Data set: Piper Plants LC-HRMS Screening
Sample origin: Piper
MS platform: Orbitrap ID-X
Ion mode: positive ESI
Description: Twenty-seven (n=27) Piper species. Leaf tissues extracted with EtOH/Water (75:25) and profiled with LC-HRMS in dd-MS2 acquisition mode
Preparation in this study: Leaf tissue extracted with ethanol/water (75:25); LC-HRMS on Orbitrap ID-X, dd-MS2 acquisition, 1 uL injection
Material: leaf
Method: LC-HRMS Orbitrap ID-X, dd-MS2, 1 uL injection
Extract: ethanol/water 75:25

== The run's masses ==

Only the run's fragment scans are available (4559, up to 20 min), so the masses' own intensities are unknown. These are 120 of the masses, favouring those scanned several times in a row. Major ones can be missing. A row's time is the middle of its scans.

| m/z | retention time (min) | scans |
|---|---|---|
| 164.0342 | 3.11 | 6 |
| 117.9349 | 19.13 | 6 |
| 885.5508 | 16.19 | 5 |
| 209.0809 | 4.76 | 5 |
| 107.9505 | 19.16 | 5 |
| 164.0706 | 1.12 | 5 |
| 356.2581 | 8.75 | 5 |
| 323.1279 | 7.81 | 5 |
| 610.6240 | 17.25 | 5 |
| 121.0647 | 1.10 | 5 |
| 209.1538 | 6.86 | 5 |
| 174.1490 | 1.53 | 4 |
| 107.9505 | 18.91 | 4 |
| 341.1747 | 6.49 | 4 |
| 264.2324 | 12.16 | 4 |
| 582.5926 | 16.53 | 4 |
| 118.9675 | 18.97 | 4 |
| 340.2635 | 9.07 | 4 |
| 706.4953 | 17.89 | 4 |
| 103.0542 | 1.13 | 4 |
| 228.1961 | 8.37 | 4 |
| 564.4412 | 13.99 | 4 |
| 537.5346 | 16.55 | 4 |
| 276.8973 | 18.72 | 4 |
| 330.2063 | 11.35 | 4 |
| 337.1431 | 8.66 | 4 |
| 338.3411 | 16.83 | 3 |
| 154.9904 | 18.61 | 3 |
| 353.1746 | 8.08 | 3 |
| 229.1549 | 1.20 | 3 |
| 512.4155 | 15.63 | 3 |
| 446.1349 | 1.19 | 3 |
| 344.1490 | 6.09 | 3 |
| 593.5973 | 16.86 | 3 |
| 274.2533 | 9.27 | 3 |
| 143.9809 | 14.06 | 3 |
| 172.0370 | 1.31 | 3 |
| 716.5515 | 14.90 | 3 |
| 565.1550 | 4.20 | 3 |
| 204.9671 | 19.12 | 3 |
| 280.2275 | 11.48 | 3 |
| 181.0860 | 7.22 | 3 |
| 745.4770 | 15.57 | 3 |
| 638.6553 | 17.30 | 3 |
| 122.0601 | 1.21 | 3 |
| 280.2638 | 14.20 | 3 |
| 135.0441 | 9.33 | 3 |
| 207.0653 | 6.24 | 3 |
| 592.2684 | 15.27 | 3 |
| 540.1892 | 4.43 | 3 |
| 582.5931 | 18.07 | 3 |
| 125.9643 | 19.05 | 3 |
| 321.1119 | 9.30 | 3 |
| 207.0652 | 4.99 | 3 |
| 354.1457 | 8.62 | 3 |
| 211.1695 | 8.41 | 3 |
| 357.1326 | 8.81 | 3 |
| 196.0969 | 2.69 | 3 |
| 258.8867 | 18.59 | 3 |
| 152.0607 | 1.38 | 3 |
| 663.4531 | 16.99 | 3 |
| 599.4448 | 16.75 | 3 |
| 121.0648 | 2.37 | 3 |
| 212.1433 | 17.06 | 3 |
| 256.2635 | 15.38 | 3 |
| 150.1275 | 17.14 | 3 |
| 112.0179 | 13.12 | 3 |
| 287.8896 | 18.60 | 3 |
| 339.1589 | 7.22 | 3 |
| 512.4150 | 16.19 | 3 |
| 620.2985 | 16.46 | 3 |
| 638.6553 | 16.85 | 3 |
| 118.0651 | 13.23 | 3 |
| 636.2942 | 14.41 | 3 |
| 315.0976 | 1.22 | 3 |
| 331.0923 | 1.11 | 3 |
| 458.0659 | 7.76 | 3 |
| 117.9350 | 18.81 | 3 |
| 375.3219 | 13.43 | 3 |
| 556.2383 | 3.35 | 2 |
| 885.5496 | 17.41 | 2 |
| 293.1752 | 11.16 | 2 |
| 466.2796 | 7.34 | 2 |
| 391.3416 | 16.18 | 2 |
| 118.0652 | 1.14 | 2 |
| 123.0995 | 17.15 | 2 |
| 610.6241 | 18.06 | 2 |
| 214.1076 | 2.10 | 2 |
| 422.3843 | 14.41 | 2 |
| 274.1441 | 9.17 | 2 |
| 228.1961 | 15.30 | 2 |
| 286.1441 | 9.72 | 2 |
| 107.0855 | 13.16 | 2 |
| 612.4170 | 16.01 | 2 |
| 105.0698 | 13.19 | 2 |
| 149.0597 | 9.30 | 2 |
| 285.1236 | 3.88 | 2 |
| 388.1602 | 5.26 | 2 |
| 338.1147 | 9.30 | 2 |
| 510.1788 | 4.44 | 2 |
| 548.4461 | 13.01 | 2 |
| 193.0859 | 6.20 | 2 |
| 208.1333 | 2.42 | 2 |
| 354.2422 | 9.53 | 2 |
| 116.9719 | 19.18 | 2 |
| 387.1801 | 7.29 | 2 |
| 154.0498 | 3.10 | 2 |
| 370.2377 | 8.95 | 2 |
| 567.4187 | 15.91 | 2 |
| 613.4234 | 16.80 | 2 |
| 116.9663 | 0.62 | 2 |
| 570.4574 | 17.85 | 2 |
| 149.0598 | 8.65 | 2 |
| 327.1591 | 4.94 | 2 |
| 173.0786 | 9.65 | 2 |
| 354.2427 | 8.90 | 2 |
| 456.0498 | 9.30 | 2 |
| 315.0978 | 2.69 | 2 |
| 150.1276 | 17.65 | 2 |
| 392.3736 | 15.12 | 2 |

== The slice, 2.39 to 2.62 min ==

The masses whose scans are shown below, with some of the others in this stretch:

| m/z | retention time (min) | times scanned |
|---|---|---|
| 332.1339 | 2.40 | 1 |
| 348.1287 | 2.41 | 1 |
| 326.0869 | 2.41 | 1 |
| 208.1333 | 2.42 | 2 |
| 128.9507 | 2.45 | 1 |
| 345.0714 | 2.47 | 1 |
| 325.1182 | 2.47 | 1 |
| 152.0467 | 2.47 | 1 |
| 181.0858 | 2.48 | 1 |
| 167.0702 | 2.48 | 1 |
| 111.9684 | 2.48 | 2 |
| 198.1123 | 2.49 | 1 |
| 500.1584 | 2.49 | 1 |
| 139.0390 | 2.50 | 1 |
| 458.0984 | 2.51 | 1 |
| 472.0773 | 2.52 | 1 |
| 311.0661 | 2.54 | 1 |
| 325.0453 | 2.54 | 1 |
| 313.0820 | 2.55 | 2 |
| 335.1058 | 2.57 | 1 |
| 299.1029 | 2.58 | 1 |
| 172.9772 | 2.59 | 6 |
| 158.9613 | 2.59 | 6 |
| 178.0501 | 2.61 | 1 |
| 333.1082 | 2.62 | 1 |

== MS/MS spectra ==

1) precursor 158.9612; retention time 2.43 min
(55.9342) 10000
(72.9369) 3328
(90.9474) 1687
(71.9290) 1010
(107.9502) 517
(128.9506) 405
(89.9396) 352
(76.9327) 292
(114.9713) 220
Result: Reads as inorganic or metal-containing ion. (p = 0.80)

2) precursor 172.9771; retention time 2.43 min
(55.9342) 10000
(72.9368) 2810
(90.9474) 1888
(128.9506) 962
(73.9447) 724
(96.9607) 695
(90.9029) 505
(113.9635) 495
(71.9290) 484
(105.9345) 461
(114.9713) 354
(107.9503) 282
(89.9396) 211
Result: Reads as inorganic or metal-containing ion. (p = 0.80)

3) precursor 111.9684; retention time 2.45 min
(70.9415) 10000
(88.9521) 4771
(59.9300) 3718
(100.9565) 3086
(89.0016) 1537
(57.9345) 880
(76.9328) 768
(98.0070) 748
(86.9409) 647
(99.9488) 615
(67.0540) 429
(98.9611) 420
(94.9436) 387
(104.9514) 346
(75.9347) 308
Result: Reads as inorganic or metal-containing ion. (p = 0.80)

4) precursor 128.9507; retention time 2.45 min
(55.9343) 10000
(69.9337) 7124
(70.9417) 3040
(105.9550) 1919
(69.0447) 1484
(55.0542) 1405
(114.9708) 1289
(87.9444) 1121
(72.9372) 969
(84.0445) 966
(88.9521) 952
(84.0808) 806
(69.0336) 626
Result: Reads as inorganic or metal-containing ion. (p = 0.80)

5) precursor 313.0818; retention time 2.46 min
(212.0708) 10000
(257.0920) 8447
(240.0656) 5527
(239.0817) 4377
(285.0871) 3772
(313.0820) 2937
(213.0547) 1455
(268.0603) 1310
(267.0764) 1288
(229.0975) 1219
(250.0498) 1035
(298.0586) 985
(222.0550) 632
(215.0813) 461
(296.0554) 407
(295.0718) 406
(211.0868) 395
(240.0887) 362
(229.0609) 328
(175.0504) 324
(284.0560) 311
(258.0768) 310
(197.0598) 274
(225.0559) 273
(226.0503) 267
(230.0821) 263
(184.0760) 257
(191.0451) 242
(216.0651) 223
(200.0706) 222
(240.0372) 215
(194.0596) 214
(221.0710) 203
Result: Likely formula C16H12N2O5 ([M+H]+, ion C16H13N2O5+). (p = 0.95).
Peak formulas, by exact mass:
- 313.0820 C16H13N2O5+ precursor
- 296.0554 C16H10NO5+ (loss of NH3)
- 295.0718 C16H11N2O4+ (loss of H2O)
- 285.0871 C15H13N2O4+ (loss of CO)
- 268.0603 C15H10NO4+ (loss of CH3NO)
- 267.0764 C15H11N2O3+ (loss of CH2O2)
- 257.0920 C14H13N2O3+ (loss of C2O2)
- 250.0498 C15H8NO3+ (loss of CH5NO2)
- 240.0656 C14H10NO3+ (loss of C2H3NO2)
- 239.0817 C14H11N2O2+ (loss of C2H2O3)
- 229.0975 C13H13N2O2+ (loss of C3O3)
- 222.0550 C14H8NO2+ (loss of C2H5NO3)
- 215.0813 C12H11N2O2+ (loss of C4H2O3)
- 213.0547 C13H9O3+ (loss of C3H4N2O2)
- 212.0708 C13H10NO2+ (loss of C3H3NO3)

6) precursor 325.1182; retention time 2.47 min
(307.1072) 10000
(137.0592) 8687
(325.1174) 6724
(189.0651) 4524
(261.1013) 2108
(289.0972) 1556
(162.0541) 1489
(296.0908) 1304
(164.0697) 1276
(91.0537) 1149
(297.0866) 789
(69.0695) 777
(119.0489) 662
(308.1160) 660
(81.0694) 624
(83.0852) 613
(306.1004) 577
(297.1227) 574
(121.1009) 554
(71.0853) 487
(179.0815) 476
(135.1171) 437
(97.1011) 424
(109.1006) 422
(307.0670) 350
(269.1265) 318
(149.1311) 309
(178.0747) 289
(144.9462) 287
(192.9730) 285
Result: Tentatively Oc1cc2c(cc1O)C(C1=NCCc3cc(O)c(O)cc31)=NCC2 (C18H16N2O4, [M+H]+). (p = 0.62).
Peak formulas, by exact mass:
- 325.1174 C18H17N2O4+ precursor
- 307.1072 C18H15N2O3+ (loss of H2O)
- 297.1227 C17H17N2O3+ (loss of CO)
- 297.0866 C16H13N2O4+ (loss of C2H4)
- 296.0908 C17H14NO4+ (loss of CH3N)
- 289.0972 C18H13N2O2+ (loss of 2 H2O)
- 261.1013 C17H13N2O+ (loss of CH2O2 + H2O)
- 189.0651 C10H9N2O2+ (loss of C8H8O2)
- 179.0815 C9H11N2O2+ (loss of C9H6O2)
- 164.0697 C9H10NO2+ (loss of C9H7NO2)
- 162.0541 C9H8NO2+ (loss of C9H9NO2)
- 137.0592 C8H9O2+ (loss of C10H8N2O2)
- 119.0489 C8H7O+
- 91.0537 C7H7+
- 83.0852 C6H11+
- 81.0694 C6H9+
- 69.0695 C5H9+
Chance of each structure for C18H16N2O4 [M+H]+:
- Oc1cc2c(cc1O)C(C1=NCCc3cc(O)c(O)cc31)=NCC2 (62%)
- something else (38%)

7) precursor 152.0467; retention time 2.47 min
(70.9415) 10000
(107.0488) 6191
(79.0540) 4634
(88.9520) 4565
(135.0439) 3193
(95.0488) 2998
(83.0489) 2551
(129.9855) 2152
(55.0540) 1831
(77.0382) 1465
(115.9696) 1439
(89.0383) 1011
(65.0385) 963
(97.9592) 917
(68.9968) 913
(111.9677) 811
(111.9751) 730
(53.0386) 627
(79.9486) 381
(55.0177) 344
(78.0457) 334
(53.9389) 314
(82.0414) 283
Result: Small ions: 107.0488 C7H7O+, 95.0488 C6H7O+, 89.0383 C7H5+, 83.0489 C5H7O+, 79.0540 C6H7+, 77.0382 C6H5+, 55.0540 C4H7+, 53.0386 C4H5+.

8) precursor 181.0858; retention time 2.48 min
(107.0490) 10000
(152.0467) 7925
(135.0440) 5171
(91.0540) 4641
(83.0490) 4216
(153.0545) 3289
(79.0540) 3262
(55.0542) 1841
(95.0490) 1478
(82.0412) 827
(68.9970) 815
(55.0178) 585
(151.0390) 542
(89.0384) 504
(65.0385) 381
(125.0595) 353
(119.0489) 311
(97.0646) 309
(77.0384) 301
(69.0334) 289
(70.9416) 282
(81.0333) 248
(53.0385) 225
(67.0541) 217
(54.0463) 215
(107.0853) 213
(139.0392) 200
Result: The ion is C10H13O3+. (p = 1.00).
Peak formulas, by exact mass:
- 153.0545 C8H9O3+ (loss of C2H4)
- 152.0467 C8H8O3+•
- 151.0390 C8H7O3+ (loss of C2H6)
- 135.0440 C8H7O2+ (loss of C2H6O)
- 107.0490 C7H7O+ (loss of C3H6O2)
- 95.0490 C6H7O+ (loss of C4H6O2)
- 91.0540 C7H7+ (loss of C3H6O3)
- 89.0384 C7H5+ (loss of C3H8O3)
- 83.0490 C5H7O+ (loss of C5H6O2)
- 79.0540 C6H7+ (loss of C4H6O3)
- 68.9970 C3HO2+ (loss of C7H12O)
- 55.0542 C4H7+ (loss of C6H6O3)
- 55.0178 C3H3O+ (loss of C7H10O2)

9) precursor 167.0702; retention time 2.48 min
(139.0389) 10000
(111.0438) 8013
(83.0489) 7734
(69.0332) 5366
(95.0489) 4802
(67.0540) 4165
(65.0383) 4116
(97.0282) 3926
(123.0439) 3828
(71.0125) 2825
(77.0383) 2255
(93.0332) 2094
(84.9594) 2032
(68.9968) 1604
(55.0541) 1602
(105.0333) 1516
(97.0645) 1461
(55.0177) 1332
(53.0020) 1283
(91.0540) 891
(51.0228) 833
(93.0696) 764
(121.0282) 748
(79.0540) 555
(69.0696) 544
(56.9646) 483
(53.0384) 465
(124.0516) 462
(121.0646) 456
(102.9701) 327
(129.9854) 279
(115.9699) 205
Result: Likely formula C9H10O3 ([M+H]+, ion C9H11O3+). (p = 0.91).
Peak formulas, by exact mass:
- 139.0389 C7H7O3+ (loss of C2H4)
- 123.0439 C7H7O2+ (loss of C2H4O)
- 121.0646 C8H9O+ (loss of CH2O2)
- 121.0282 C7H5O2+ (loss of C2H6O)
- 111.0438 C6H7O2+ (loss of C3H4O)
- 105.0333 C7H5O+ (loss of C2H6O2)
- 97.0645 C6H9O+ (loss of C3H2O2)
- 97.0282 C5H5O2+ (loss of C4H6O)
- 95.0489 C6H7O+ (loss of C3H4O2)
- 93.0696 C7H9+ (loss of C2H2O3)
- 93.0332 C6H5O+ (loss of C3H6O2)
- 91.0540 C7H7+ (loss of C2H4O3)
- 83.0489 C5H7O+ (loss of C4H4O2)
- 79.0540 C6H7+ (loss of C3H4O3)
- 77.0383 C6H5+ (loss of C3H6O3)
- 71.0125 C3H3O2+ (loss of C6H8O)
- 69.0696 C5H9+ (loss of C4H2O3)
- 69.0332 C4H5O+ (loss of C5H6O2)
- 68.9968 C3HO2+ (loss of C6H10O)
- 67.0540 C5H7+ (loss of C4H4O3)
- 65.0383 C5H5+ (loss of C4H6O3)
- 55.0541 C4H7+ (loss of C5H4O3)
- 55.0177 C3H3O+ (loss of C6H8O2)
- 53.0384 C4H5+ (loss of C5H6O3)
- 53.0020 C3HO+ (loss of C6H10O2)
- 51.0228 C4H3+ (loss of C5H8O3)

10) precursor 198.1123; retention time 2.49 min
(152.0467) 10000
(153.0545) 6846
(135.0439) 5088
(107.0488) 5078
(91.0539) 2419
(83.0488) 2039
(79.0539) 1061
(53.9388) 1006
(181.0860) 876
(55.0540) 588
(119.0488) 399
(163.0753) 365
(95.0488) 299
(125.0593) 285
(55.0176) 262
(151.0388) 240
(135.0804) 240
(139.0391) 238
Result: The ion is C10H16NO3+. (p = 1.00). Likely class: Phenols.
Peak formulas, by exact mass:
- 181.0860 C10H13O3+ (loss of NH3)
- 153.0545 C8H9O3+ (loss of C2H7N)
- 152.0467 C8H8O3+•
- 135.0439 C8H7O2+
- 107.0488 C7H7O+ (loss of C3H9NO2)
- 91.0539 C7H7+ (loss of C3H9NO3)
- 83.0488 C5H7O+ (loss of C5H9NO2)
- 79.0539 C6H7+ (loss of C4H9NO3)
- 55.0540 C4H7+ (loss of C6H9NO3)

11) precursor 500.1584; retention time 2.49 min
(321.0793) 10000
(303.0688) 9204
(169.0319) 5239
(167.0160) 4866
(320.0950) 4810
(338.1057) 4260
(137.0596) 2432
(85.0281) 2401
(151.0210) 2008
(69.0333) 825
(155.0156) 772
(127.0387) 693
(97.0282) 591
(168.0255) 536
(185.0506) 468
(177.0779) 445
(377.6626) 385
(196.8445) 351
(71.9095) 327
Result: Precursor loses C6H10O5 to 338.1057, C6H12O6 to 320.0950. Small ions: 137.0596 C8H9O2+, 127.0387 C6H7O3+, 97.0282 C5H5O2+, 85.0281 C4H5O2+, 69.0333 C4H5O+. Formula candidates: C22H30NO10S+, score 0.28.

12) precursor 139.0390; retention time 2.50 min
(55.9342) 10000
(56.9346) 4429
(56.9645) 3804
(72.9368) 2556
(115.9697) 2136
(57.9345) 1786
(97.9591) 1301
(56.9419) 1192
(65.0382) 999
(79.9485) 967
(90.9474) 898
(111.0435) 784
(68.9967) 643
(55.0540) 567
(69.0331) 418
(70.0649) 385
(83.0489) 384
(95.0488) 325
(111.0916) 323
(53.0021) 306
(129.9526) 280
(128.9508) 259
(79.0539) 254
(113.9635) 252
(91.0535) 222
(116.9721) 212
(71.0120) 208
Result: Ion formula probably C7H7O3+. Some main peaks are unassigned, so the spectrum may be mixed.

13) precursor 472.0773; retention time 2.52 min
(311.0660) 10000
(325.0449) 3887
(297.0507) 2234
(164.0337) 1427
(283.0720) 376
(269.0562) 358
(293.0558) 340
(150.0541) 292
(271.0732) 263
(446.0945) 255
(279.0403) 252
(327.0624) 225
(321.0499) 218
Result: Formula candidates: C24H14N3O8+, score 0.36.

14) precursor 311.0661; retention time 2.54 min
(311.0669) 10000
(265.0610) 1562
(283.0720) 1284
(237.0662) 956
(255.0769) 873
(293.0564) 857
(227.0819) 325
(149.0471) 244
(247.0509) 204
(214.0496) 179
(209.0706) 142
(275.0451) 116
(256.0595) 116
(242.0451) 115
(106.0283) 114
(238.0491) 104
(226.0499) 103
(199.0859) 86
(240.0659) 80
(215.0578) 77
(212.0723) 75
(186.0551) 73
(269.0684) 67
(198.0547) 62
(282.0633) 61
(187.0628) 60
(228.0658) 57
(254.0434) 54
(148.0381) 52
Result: Likely formula C16H10N2O5 ([M+H]+, ion C16H11N2O5+). (p = 0.98).
Peak formulas, by exact mass:
- 311.0669 C16H11N2O5+ precursor
- 265.0610 C15H9N2O3+ (loss of CH2O2)
- 256.0595 C14H10NO4+ (loss of C2HNO)
- 255.0769 C14H11N2O3+ (loss of C2O2)
- 242.0451 C13H8NO4+ (loss of C3H3NO)
- 240.0659 C14H10NO3+ (loss of C2HNO2)
- 238.0491 C14H8NO3+ (loss of C2H3NO2)
- 237.0662 C14H9N2O2+ (loss of C2H2O3)
- 227.0819 C13H11N2O2+ (loss of C3O3)
- 226.0499 C13H8NO3+ (loss of C3H3NO2)
- 214.0496 C12H8NO3+ (loss of C4H3NO2)
- 209.0706 C13H9N2O+ (loss of C3H2O4)
- 186.0551 C11H8NO2+ (loss of C5H3NO3)
- 149.0471 C8H7NO2+•
- 106.0283 C6H4NO+

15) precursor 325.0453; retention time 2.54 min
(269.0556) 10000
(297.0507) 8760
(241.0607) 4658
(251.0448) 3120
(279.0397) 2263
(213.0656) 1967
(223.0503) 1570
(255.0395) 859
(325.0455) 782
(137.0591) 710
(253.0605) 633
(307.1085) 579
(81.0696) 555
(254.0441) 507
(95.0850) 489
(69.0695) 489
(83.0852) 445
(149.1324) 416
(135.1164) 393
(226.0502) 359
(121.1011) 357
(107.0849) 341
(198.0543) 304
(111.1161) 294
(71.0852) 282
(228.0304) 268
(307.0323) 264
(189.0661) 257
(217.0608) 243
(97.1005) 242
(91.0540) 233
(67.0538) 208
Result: Ion formula probably C16H9N2O6+. (p = 0.83).
Peak formulas, by exact mass:
- 325.0455 C16H9N2O6+ precursor
- 297.0507 C15H9N2O5+ (loss of CO)
- 269.0556 C14H9N2O4+ (loss of C2O2)
- 255.0395 C13H7N2O4+ (loss of C3H2O2)
- 254.0441 C14H8NO4+ (loss of C2HNO2)
- 253.0605 C14H9N2O3+ (loss of C2O3)
- 241.0607 C13H9N2O3+ (loss of C3O3)
- 223.0503 C13H7N2O2+ (loss of C3H2O4)

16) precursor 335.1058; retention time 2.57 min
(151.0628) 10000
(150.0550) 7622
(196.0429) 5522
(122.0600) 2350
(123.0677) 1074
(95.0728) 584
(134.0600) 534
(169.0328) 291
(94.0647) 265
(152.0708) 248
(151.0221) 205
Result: Best formula C16H18N2O4S as [M+H]+; not identified further.
Peak formulas, by exact mass:
- 196.0429 C9H10NO2S+ (loss of C7H9NO2)
- 151.0628 C8H9NO2+•
- 150.0550 C8H8NO2+ (loss of C8H11NO2S)
- 134.0600 C8H8NO+
- 123.0677 C7H9NO+•
- 122.0600 C7H8NO+

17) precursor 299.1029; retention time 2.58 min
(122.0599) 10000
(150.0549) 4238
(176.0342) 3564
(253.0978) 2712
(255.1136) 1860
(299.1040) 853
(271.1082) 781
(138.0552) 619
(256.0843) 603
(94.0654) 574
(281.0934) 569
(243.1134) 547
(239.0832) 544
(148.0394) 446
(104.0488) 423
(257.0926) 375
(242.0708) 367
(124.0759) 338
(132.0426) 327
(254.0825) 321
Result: Likely formula C16H14N2O4 ([M+H]+, ion C16H15N2O4+). (p = 0.83).
Peak formulas, by exact mass:
- 299.1040 C16H15N2O4+ precursor
- 271.1082 C15H15N2O3+ (loss of CO)
- 176.0342 C9H6NO3+ (loss of C7H9NO)
- 150.0549 C8H8NO2+ (loss of C8H7NO2)
- 148.0394 C8H6NO2+ (loss of C8H9NO2)
- 138.0552 C7H8NO2+ (loss of C9H7NO2)
- 122.0599 C7H8NO+ (loss of C9H7NO3)
- 104.0488 C7H6N+ (loss of C9H9NO4)
- 94.0654 C6H8N+

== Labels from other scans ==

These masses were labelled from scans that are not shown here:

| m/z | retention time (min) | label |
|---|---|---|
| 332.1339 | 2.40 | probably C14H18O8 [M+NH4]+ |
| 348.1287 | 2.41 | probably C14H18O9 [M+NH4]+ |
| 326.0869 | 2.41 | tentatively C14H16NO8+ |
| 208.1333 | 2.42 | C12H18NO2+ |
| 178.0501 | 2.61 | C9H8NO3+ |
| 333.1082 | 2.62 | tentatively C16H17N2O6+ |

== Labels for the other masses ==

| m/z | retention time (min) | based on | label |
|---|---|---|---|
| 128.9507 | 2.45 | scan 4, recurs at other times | probably an inorganic or metal-containing ion (perhaps background, or a peak's tail) |
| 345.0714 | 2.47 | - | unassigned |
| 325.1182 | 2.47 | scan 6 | tentatively Oc1cc2c(cc1O)C(C1=NCCc3cc(O)c(O)cc31)=NCC2, C18H16N2O4 [M+H]+ |
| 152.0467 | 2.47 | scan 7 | unassigned |
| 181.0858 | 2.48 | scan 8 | C10H13O3+ |
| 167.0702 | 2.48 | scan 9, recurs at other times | probably C9H10O3 [M+H]+ (perhaps background, or a peak's tail) |
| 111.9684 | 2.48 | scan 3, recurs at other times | probably an inorganic or metal-containing ion (perhaps background, or a peak's tail) |
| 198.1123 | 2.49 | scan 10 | C10H16NO3+ |
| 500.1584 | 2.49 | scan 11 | unassigned |
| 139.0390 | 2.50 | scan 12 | tentatively C7H7O3+ (the spectrum may be mixed) |
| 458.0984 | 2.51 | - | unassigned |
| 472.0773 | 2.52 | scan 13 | unassigned |
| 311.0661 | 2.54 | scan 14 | probably C16H10N2O5 [M+H]+ |
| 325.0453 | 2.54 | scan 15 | tentatively C16H9N2O6+ |
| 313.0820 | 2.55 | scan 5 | probably C16H12N2O5 [M+H]+ |
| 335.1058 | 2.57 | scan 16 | probably C16H18N2O4S [M+H]+ |
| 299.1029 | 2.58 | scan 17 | probably C16H14N2O4 [M+H]+ |
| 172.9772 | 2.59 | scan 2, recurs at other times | probably an inorganic or metal-containing ion (perhaps background, or a peak's tail) |
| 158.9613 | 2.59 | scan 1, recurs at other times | probably an inorganic or metal-containing ion (perhaps background, or a peak's tail) |